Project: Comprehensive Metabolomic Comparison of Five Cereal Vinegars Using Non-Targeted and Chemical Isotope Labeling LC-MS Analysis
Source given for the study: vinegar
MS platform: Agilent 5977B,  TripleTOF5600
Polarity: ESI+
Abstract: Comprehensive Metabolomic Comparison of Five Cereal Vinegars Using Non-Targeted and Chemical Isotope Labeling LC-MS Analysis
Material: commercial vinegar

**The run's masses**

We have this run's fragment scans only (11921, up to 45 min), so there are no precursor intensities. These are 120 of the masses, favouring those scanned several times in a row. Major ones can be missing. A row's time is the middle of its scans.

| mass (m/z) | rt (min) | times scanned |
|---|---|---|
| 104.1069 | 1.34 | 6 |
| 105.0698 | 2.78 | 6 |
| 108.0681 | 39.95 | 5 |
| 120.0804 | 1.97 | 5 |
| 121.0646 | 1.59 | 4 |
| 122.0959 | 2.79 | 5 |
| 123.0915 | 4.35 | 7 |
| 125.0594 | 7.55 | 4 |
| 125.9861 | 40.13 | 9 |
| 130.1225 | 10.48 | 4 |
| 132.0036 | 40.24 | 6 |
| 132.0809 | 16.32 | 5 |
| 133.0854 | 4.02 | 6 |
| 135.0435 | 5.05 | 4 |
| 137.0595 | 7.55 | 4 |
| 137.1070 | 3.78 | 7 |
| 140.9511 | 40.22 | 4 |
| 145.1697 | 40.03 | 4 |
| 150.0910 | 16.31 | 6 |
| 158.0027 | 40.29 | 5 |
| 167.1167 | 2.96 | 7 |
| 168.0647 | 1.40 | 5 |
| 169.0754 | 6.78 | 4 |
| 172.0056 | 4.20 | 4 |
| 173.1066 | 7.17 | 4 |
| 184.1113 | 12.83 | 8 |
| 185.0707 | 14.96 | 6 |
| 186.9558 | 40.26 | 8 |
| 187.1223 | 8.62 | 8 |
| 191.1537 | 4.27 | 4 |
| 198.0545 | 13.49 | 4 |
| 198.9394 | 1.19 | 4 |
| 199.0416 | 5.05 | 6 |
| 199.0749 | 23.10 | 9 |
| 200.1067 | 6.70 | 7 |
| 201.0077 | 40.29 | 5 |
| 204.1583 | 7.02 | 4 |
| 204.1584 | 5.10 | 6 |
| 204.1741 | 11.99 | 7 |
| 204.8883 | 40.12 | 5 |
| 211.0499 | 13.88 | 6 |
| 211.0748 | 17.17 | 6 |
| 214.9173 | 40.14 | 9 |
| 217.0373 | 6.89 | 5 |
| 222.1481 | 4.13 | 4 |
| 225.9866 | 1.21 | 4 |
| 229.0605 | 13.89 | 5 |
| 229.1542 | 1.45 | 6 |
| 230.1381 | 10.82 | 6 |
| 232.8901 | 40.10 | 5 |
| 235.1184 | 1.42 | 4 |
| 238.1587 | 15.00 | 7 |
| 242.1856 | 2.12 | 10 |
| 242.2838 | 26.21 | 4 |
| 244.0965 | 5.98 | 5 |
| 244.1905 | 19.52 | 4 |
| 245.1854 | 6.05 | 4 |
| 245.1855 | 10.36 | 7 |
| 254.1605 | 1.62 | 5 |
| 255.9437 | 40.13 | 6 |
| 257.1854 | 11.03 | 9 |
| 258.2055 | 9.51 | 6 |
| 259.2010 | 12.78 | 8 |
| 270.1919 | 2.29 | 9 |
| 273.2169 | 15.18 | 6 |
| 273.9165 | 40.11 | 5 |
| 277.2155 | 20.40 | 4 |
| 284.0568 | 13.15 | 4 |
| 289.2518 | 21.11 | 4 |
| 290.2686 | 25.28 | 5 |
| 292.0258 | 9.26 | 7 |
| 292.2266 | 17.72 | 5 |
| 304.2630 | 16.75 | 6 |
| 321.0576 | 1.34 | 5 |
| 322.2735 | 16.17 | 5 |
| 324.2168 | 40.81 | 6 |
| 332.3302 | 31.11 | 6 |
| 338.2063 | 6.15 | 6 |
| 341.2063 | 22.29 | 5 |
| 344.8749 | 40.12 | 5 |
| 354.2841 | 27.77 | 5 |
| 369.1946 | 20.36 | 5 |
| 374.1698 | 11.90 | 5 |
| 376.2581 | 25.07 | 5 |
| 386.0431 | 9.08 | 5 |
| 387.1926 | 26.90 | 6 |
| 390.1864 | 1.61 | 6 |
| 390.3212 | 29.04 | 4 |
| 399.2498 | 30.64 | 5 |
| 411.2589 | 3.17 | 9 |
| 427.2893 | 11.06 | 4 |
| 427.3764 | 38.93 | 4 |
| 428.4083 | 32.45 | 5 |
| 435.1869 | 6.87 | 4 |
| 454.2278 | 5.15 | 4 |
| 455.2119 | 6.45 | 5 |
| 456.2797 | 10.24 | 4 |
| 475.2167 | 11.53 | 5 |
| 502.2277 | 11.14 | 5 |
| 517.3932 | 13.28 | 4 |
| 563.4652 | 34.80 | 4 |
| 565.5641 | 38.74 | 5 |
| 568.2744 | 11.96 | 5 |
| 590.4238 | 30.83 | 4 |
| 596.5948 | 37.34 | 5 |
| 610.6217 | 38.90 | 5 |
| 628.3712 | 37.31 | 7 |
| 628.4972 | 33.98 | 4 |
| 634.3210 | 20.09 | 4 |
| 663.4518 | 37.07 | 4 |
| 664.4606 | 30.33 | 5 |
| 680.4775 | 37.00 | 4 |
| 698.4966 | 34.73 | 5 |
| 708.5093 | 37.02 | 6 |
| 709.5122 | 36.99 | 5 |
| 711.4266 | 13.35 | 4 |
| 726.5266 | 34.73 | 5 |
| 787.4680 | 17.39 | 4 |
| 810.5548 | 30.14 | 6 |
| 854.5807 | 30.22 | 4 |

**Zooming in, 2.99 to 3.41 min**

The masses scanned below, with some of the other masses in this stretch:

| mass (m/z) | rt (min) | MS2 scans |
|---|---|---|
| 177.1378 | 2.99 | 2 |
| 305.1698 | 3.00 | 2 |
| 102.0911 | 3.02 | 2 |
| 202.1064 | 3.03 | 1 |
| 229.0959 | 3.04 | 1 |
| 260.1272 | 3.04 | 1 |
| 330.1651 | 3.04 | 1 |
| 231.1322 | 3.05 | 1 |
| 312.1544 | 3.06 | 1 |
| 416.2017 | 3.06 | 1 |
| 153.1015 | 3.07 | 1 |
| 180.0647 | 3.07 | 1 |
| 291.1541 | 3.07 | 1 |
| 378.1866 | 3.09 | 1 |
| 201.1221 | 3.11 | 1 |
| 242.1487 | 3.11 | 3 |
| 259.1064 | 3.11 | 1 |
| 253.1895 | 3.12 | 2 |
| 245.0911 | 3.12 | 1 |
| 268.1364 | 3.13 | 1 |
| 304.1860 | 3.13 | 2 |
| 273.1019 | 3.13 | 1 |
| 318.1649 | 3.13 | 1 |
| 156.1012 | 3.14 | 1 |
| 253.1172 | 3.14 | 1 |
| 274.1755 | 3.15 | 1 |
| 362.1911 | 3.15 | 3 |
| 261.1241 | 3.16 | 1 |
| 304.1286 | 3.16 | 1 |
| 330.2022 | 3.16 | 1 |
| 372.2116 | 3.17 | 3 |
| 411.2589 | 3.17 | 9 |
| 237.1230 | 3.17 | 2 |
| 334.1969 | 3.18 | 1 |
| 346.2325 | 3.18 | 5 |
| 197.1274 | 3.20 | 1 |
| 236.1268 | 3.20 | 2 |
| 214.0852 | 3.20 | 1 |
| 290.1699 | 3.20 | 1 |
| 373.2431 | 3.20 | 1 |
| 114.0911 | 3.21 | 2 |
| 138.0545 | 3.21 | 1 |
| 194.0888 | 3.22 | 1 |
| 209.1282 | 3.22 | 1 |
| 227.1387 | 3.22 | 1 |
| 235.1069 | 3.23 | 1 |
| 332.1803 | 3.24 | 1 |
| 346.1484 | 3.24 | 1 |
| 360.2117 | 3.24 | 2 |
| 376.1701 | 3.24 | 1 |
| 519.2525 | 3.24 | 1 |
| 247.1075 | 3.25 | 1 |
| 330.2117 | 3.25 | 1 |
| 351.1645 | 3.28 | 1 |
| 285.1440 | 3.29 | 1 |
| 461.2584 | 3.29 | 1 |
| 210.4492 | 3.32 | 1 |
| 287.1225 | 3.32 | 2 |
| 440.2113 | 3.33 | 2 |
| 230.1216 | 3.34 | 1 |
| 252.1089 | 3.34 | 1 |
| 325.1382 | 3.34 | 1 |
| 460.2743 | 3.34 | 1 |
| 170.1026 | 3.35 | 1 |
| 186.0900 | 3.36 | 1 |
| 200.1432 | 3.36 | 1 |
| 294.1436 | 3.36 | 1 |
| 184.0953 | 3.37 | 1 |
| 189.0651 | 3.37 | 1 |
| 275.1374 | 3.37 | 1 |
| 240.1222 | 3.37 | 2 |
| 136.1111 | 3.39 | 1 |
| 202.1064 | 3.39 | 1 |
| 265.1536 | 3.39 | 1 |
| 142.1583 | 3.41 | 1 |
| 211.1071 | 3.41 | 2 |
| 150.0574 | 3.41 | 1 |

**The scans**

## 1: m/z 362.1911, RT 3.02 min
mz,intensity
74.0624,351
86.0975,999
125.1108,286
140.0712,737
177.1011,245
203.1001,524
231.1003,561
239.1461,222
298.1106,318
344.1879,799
Best ion formula, uncertain: C15H28N3O7+. The call may need more than this one scan.

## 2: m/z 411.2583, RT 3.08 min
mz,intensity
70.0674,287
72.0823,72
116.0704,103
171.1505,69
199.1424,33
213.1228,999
Likely CC(C)C(N)C(=O)NC(C(=O)N1CCCC1C(=O)N1CCCC1C(=O)O)C(C)C or a close isomer (C20H34N4O5, [M+H]+). (p = 0.76).
Fragment ions:
  116.0704 = C5H10NO2+
  171.1505 = C9H19N2O+
  213.1228 = C10H17N2O3+

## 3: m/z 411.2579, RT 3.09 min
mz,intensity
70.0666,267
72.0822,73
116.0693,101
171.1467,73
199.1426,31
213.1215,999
Best ion formula, uncertain: C20H35N4O5+. The call may need more than this one scan.

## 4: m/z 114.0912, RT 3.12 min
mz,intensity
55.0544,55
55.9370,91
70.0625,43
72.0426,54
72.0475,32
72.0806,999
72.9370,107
Precursor loses C2H2O to 72.0806. Low-mass fragments fit 72.0806 C4H10N+, 55.0544 C4H7+. Formula candidates: C6H12NO+ 0.19. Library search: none.

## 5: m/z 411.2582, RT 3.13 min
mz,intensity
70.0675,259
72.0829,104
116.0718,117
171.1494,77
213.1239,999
Likely CC(C)C(N)C(=O)NC(C(=O)N1CCCC1C(=O)N1CCCC1C(=O)O)C(C)C or a close isomer (C20H34N4O5, [M+H]+). (p = 0.76).
Fragment ions:
  116.0718 = C5H10NO2+
  171.1494 = C9H19N2O+
  213.1239 = C10H17N2O3+

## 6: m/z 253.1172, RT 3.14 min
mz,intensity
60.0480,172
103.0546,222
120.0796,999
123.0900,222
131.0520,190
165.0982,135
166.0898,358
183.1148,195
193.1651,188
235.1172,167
Composition C12H17N2O4+; not identified further. This scan alone may not settle the call.

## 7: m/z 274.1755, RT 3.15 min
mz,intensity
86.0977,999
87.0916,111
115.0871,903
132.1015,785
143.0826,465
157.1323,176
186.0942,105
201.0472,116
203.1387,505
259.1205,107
Low-mass fragments fit 115.0871 C5H11N2O+, 87.0916 C4H11N2+. Formula: undetermined. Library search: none.

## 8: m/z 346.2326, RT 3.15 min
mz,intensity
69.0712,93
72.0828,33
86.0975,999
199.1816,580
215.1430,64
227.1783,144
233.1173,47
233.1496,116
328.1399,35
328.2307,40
C16H32N3O5+; most likely C16H31N3O5 as [M+H]+. No structure assigned. This scan alone may not settle the call. (p = 0.93).
Fragment ions:
  86.0975 = C5H12N+
  199.1816 = C11H23N2O+
  215.1430 = C15H19O+
  233.1496 = C10H21N2O4+

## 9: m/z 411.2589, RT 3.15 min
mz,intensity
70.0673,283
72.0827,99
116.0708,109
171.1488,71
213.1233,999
Likely CC(C)C(N)C(=O)NC(C(=O)N1CCCC1C(=O)N1CCCC1C(=O)O)C(C)C or a close isomer (C20H34N4O5, [M+H]+). (p = 0.76).
Fragment ions:
  116.0708 = C5H10NO2+
  171.1488 = C9H19N2O+
  213.1233 = C10H17N2O3+

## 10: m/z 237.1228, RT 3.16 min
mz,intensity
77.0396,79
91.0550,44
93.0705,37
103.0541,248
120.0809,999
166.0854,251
Composition C12H17N2O3+; not identified further. (p = 1.00).
Fragment ions:
  77.0396 = C6H5+
  91.0550 = C7H7+
  103.0541 = C8H7+
  120.0809 = C8H10N+
  166.0854 = C9H12NO2+ (C3H5NO lost)

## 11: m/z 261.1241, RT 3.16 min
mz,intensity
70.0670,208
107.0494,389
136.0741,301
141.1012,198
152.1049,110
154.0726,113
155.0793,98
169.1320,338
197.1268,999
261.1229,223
Best ion formula, uncertain: C14H17N2O3+. This scan alone may not settle the call.

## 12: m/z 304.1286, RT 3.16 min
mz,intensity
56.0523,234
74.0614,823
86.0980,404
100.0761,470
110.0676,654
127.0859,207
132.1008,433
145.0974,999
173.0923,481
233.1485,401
Formula: undetermined. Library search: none.

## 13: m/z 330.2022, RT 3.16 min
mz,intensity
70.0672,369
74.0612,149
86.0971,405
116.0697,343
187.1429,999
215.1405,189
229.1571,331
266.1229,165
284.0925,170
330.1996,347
Best ion formula, uncertain: C15H28N3O5+.

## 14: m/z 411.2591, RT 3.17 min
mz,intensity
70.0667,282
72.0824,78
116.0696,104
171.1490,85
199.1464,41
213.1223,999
Likely CC(C)C(N)C(=O)NC(C(=O)N1CCCC1C(=O)N1CCCC1C(=O)O)C(C)C or a close isomer (C20H34N4O5, [M+H]+). (p = 0.76).
Fragment ions:
  171.1490 = C9H19N2O+
  213.1223 = C10H17N2O3+

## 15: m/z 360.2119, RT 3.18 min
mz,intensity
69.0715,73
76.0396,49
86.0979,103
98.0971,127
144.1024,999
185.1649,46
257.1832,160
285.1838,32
C16H30N3O6+; most likely C16H29N3O6 as [M+H]+. No structure assigned. (p = 0.98).
Fragment ions:
  76.0396 = C2H6NO2+
  98.0971 = C6H12N+
  144.1024 = C7H14NO2+
  185.1649 = C10H21N2O+

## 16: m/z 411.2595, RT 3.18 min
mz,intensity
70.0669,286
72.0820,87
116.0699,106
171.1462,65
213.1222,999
Best ion formula, uncertain: C20H35N4O5+. The call may need more than this one scan. (p = 0.72).
Structure candidates for C20H34N4O5 [M+H]+, most likely first:
  CC(C)C(N)C(=O)NC(C(=O)N1CCCC1C(=O)N1CCCC1C(=O)O)C(C)C: 0.39
  something else: 0.61
Fragment ions:
  116.0699 = C5H10NO2+
  213.1222 = C10H17N2O3+

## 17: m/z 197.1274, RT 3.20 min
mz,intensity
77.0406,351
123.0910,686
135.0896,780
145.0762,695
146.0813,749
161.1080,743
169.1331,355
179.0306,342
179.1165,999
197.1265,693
Precursor loses H2O to 179.1165, CO to 169.1331, 2 H2O to 161.1080. Formula: undetermined. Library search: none.

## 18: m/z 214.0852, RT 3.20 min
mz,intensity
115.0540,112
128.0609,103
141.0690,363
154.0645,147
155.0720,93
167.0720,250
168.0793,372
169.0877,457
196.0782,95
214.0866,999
Composition C13H12NO2+; not identified further. (p = 1.00).
Fragment ions:
  115.0540 = C9H7+ (C4H5NO2 lost)
  141.0690 = C11H9+ (C2H3NO2 lost)
  154.0645 = C11H8N+ (C2H4O2 lost)
  155.0720 = C11H9N+•
  167.0720 = C12H9N+•
  169.0877 = C12H11N+•
  214.0866 = C13H12NO2+ precursor

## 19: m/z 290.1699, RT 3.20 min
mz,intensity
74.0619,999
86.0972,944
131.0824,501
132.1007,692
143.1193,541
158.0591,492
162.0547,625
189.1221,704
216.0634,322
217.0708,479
Composition C12H24N3O5+; not identified further. This scan alone may not settle the call.

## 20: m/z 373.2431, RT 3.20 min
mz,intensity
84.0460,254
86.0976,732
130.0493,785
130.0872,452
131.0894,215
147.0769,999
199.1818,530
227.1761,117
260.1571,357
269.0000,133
C17H33N4O5+; most likely C17H32N4O5 as [M+H]+. No structure assigned. (p = 0.95).
Structure candidates for C17H32N4O5 [M+H]+, most likely first:
  Leu-Leu-Gln, CC(C)CC(N)C(=O)NC(CC(C)C)C(=O)NC(CCC(N)=O)C(=O)O: 0.12
  Ile-Ile-Gln, CCC(C)C(N)C(=O)NC(C(=O)NC(CCC(N)=O)C(=O)O)C(C)CC: 0.09
  Leu-Ile-Gln, CCC(C)C(NC(=O)C(N)CC(C)C)C(=O)NC(CCC(N)=O)C(=O)O: 0.08
  Ile-Leu-Gln, CCC(C)C(N)C(=O)NC(CC(C)C)C(=O)NC(CCC(N)=O)C(=O)O: 0.07
  something else: 0.64
Fragment ions:
  86.0976 = C5H12N+
  130.0493 = C5H8NO3+
  130.0872 = C6H12NO2+
  147.0769 = C5H11N2O3+
  199.1818 = C11H23N2O+
  227.1761 = C12H23N2O2+

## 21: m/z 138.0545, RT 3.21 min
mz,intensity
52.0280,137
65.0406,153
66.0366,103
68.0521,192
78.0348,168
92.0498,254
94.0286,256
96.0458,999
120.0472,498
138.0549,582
Composition C7H8NO2+; not identified further.

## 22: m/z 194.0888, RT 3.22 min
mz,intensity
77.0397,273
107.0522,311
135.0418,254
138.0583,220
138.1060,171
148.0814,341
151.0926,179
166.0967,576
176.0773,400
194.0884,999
Formula: undetermined. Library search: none.

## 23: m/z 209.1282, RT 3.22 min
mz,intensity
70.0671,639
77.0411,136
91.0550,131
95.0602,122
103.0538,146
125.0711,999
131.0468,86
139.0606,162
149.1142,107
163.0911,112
Best ion formula, uncertain: C11H17N2O2+. (p = 0.79).
Fragment ions:
  91.0550 = C7H7+
  95.0602 = C5H7N2+
  103.0538 = C8H7+
  125.0711 = C6H9N2O+ (C5H8O lost)

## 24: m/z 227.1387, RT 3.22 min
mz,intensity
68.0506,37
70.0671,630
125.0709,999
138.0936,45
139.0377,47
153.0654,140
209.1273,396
C11H19N2O3+; most likely C11H18N2O3 as [M+H]+. No structure assigned. (p = 0.82).
Fragment ions:
  125.0709 = C6H9N2O+
  153.0654 = C7H9N2O2+ (C4H10O lost)
  209.1273 = C11H17N2O2+ (H2O lost)

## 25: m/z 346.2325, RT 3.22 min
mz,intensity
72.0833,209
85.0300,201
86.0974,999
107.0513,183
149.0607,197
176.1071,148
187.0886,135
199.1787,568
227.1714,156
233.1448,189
Composition C16H32N3O5+; not identified further. This scan alone may not settle the call.

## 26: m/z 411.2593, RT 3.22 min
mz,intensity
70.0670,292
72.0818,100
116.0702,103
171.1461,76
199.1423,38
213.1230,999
Likely CC(C)C(N)C(=O)NC(C(=O)N1CCCC1C(=O)N1CCCC1C(=O)O)C(C)C or a close isomer (C20H34N4O5, [M+H]+). (p = 0.76).
Fragment ions:
  72.0818 = C4H10N+
  116.0702 = C5H10NO2+
  213.1230 = C10H17N2O3+

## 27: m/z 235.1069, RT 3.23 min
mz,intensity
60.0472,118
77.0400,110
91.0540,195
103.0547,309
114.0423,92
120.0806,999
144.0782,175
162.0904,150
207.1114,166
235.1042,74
C12H15N2O3+; most likely C12H14N2O3 as [M+H]+. No structure assigned. (p = 0.95).
Structure candidates for C12H14N2O3 [M+H]+, most likely first:
  CYCLO(-PHE-SER), O=C1NC(Cc2ccccc2)C(=O)NC1CO: 0.43
  6-benzyl-3-hydroxy-3-methylpiperazine-2,5-dione, CC1(O)NC(=O)C(Cc2ccccc2)NC1=O: 0.06
  NC(CO)C1=NC(Cc2ccccc2)C(=O)O1 (in silico): 0.03
  something else: 0.48
Fragment ions:
  91.0540 = C7H7+
  103.0547 = C8H7+
  120.0806 = C8H10N+
  162.0904 = C10H12NO+ (C2H3NO2 lost)

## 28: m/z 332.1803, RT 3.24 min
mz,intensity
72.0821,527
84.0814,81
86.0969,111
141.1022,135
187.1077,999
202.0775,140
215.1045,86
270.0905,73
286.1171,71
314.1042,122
C14H26N3O6+; most likely C14H25N3O6 as [M+H]+. No structure assigned. (p = 0.90).
Structure candidates for C14H25N3O6 [M+H]+, most likely first:
  Asp-Val-Val, CC(C)C(NC(=O)C(NC(=O)C(N)CC(=O)O)C(C)C)C(=O)O: 0.38
  Val-Asp-Val, CC(C)C(N)C(=O)NC(CC(=O)O)C(=O)NC(C(=O)O)C(C)C: 0.12
  something else: 0.50
Fragment ions:
  84.0814 = C5H10N+
  86.0969 = C5H12N+
  141.1022 = C7H13N2O+
  187.1077 = C8H15N2O3+

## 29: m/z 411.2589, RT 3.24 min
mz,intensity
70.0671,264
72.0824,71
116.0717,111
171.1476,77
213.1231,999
Likely CC(C)C(N)C(=O)NC(C(=O)N1CCCC1C(=O)N1CCCC1C(=O)O)C(C)C or a close isomer (C20H34N4O5, [M+H]+). (p = 0.76).
Fragment ions:
  116.0717 = C5H10NO2+
  213.1231 = C10H17N2O3+

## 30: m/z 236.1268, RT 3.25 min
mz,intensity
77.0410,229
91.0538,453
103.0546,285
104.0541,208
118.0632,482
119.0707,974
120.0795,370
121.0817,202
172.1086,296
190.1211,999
Composition C13H18NO3+; not identified further. (p = 1.00). Class: Carboxylic acids and derivatives.
Fragment ions:
  91.0538 = C7H7+
  103.0546 = C8H7+
  119.0707 = C5H11O3+

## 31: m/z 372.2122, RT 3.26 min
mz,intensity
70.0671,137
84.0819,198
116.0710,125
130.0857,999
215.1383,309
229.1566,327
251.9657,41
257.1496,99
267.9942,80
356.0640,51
C17H30N3O6+; most likely C17H29N3O6 as [M+H]+. No structure assigned. (p = 0.96). Class: Carboxylic acids and derivatives.
Fragment ions:
  84.0819 = C5H10N+
  116.0710 = C5H10NO2+
  130.0857 = C6H12NO2+
  215.1383 = C10H19N2O3+
  229.1566 = C14H19N3+•
  257.1496 = C12H21N2O4+

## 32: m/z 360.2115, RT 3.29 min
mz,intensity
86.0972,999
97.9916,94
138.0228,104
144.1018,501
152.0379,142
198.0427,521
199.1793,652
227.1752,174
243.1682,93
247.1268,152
C16H30N3O6+; most likely C16H29N3O6 as [M+H]+. No structure assigned. (p = 0.95).
Fragment ions:
  86.0972 = C5H12N+
  144.1018 = C7H14NO2+
  199.1793 = C11H23N2O+
  227.1752 = C12H23N2O2+

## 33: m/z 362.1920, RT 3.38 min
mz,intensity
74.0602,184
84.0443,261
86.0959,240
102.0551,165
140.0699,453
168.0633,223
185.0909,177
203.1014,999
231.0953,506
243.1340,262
C15H28N3O7+; most likely C15H27N3O7 as [M+H]+. No structure assigned. This scan alone may not settle the call. (p = 0.74).
Structure candidates for C15H27N3O7 [M+H]+, most likely first:
  Thr-Glu-Leu, CC(C)CC(NC(=O)C(CCC(=O)O)NC(=O)C(N)C(C)O)C(=O)O: 0.18
  Thr-Glu-Ile, CCC(C)C(NC(=O)C(CCC(=O)O)NC(=O)C(N)C(C)O)C(=O)O: 0.07
  something else: 0.75
Fragment ions:
  74.0602 = C3H8NO+
  84.0443 = C4H6NO+
  86.0959 = C5H12N+
  102.0551 = C4H8NO2+
  140.0699 = C7H10NO2+
  203.1014 = C8H15N2O4+
  243.1340 = C11H19N2O4+

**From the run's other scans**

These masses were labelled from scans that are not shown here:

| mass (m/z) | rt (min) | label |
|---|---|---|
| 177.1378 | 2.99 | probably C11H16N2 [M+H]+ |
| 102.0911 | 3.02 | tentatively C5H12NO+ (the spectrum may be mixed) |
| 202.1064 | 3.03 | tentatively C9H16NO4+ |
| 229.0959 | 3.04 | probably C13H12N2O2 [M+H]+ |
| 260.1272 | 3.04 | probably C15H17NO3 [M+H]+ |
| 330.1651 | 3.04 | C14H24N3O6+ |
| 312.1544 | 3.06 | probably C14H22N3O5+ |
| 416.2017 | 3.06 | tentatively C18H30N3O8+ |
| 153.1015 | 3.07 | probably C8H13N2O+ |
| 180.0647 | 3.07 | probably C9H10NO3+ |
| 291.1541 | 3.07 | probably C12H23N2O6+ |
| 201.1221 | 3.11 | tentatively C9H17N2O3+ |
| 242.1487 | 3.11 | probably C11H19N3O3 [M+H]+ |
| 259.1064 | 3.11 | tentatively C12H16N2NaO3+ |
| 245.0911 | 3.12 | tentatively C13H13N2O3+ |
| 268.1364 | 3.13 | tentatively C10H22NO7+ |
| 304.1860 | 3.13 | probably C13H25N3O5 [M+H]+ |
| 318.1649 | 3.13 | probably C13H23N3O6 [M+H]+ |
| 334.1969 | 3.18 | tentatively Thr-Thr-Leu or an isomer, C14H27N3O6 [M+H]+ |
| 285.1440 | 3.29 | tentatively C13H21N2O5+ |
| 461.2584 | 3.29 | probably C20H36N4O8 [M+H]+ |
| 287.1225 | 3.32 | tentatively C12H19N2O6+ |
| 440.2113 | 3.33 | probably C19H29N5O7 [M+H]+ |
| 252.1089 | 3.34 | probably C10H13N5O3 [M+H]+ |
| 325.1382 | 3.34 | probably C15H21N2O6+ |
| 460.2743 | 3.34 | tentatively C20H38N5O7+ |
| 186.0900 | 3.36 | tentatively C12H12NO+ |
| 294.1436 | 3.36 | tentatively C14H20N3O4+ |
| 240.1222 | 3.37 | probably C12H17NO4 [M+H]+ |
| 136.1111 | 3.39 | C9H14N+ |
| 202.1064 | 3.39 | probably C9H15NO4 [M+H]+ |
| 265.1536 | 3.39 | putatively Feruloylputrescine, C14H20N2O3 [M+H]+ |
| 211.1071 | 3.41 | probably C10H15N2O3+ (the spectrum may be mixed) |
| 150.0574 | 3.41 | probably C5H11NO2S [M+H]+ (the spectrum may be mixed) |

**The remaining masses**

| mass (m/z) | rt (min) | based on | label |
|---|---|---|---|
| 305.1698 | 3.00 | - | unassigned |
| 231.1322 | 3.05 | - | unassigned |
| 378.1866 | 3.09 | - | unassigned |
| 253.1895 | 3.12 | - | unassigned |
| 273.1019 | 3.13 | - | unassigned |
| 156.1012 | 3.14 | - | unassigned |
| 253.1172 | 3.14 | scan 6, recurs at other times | probably C12H17N2O4+ (perhaps background, or a peak's tail) |
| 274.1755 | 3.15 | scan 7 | unassigned |
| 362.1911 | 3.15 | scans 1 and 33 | probably C15H27N3O7 [M+H]+ |
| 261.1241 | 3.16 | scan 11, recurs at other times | tentatively C14H17N2O3+ (perhaps background, or a peak's tail) |
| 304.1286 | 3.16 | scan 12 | unassigned |
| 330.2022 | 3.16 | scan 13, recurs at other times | tentatively C15H28N3O5+ (perhaps background, or a peak's tail) |
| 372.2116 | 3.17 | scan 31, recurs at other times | probably C17H29N3O6 [M+H]+ (perhaps background, or a peak's tail) |
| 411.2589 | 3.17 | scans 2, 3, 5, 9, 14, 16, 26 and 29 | likely CC(C)C(N)C(=O)NC(C(=O)N1CCCC1C(=O)N1CCCC1C(=O)O)C(C)C or an isomer, C20H34N4O5 [M+H]+ |
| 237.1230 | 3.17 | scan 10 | C12H17N2O3+ |
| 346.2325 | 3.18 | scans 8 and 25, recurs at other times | probably C16H31N3O5 [M+H]+ (perhaps background, or a peak's tail) |
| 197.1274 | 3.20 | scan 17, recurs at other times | unassigned (perhaps background, or a peak's tail) |
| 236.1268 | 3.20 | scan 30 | C13H18NO3+ |
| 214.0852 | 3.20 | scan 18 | C13H12NO2+ |
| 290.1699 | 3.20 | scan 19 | probably C12H24N3O5+ |
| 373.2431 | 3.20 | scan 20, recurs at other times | probably C17H32N4O5 [M+H]+ (perhaps background, or a peak's tail) |
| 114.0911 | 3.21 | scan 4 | unassigned |
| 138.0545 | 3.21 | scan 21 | probably C7H8NO2+ |
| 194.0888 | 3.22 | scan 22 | unassigned |
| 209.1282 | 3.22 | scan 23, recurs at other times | tentatively C11H17N2O2+ (perhaps background, or a peak's tail) |
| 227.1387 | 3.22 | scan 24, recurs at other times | probably C11H18N2O3 [M+H]+ (perhaps background, or a peak's tail) |
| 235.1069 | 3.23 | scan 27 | probably C12H14N2O3 [M+H]+ |
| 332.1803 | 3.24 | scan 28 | probably C14H25N3O6 [M+H]+ |
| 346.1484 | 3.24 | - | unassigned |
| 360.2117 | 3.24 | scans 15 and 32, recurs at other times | probably C16H29N3O6 [M+H]+ (perhaps background, or a peak's tail) |
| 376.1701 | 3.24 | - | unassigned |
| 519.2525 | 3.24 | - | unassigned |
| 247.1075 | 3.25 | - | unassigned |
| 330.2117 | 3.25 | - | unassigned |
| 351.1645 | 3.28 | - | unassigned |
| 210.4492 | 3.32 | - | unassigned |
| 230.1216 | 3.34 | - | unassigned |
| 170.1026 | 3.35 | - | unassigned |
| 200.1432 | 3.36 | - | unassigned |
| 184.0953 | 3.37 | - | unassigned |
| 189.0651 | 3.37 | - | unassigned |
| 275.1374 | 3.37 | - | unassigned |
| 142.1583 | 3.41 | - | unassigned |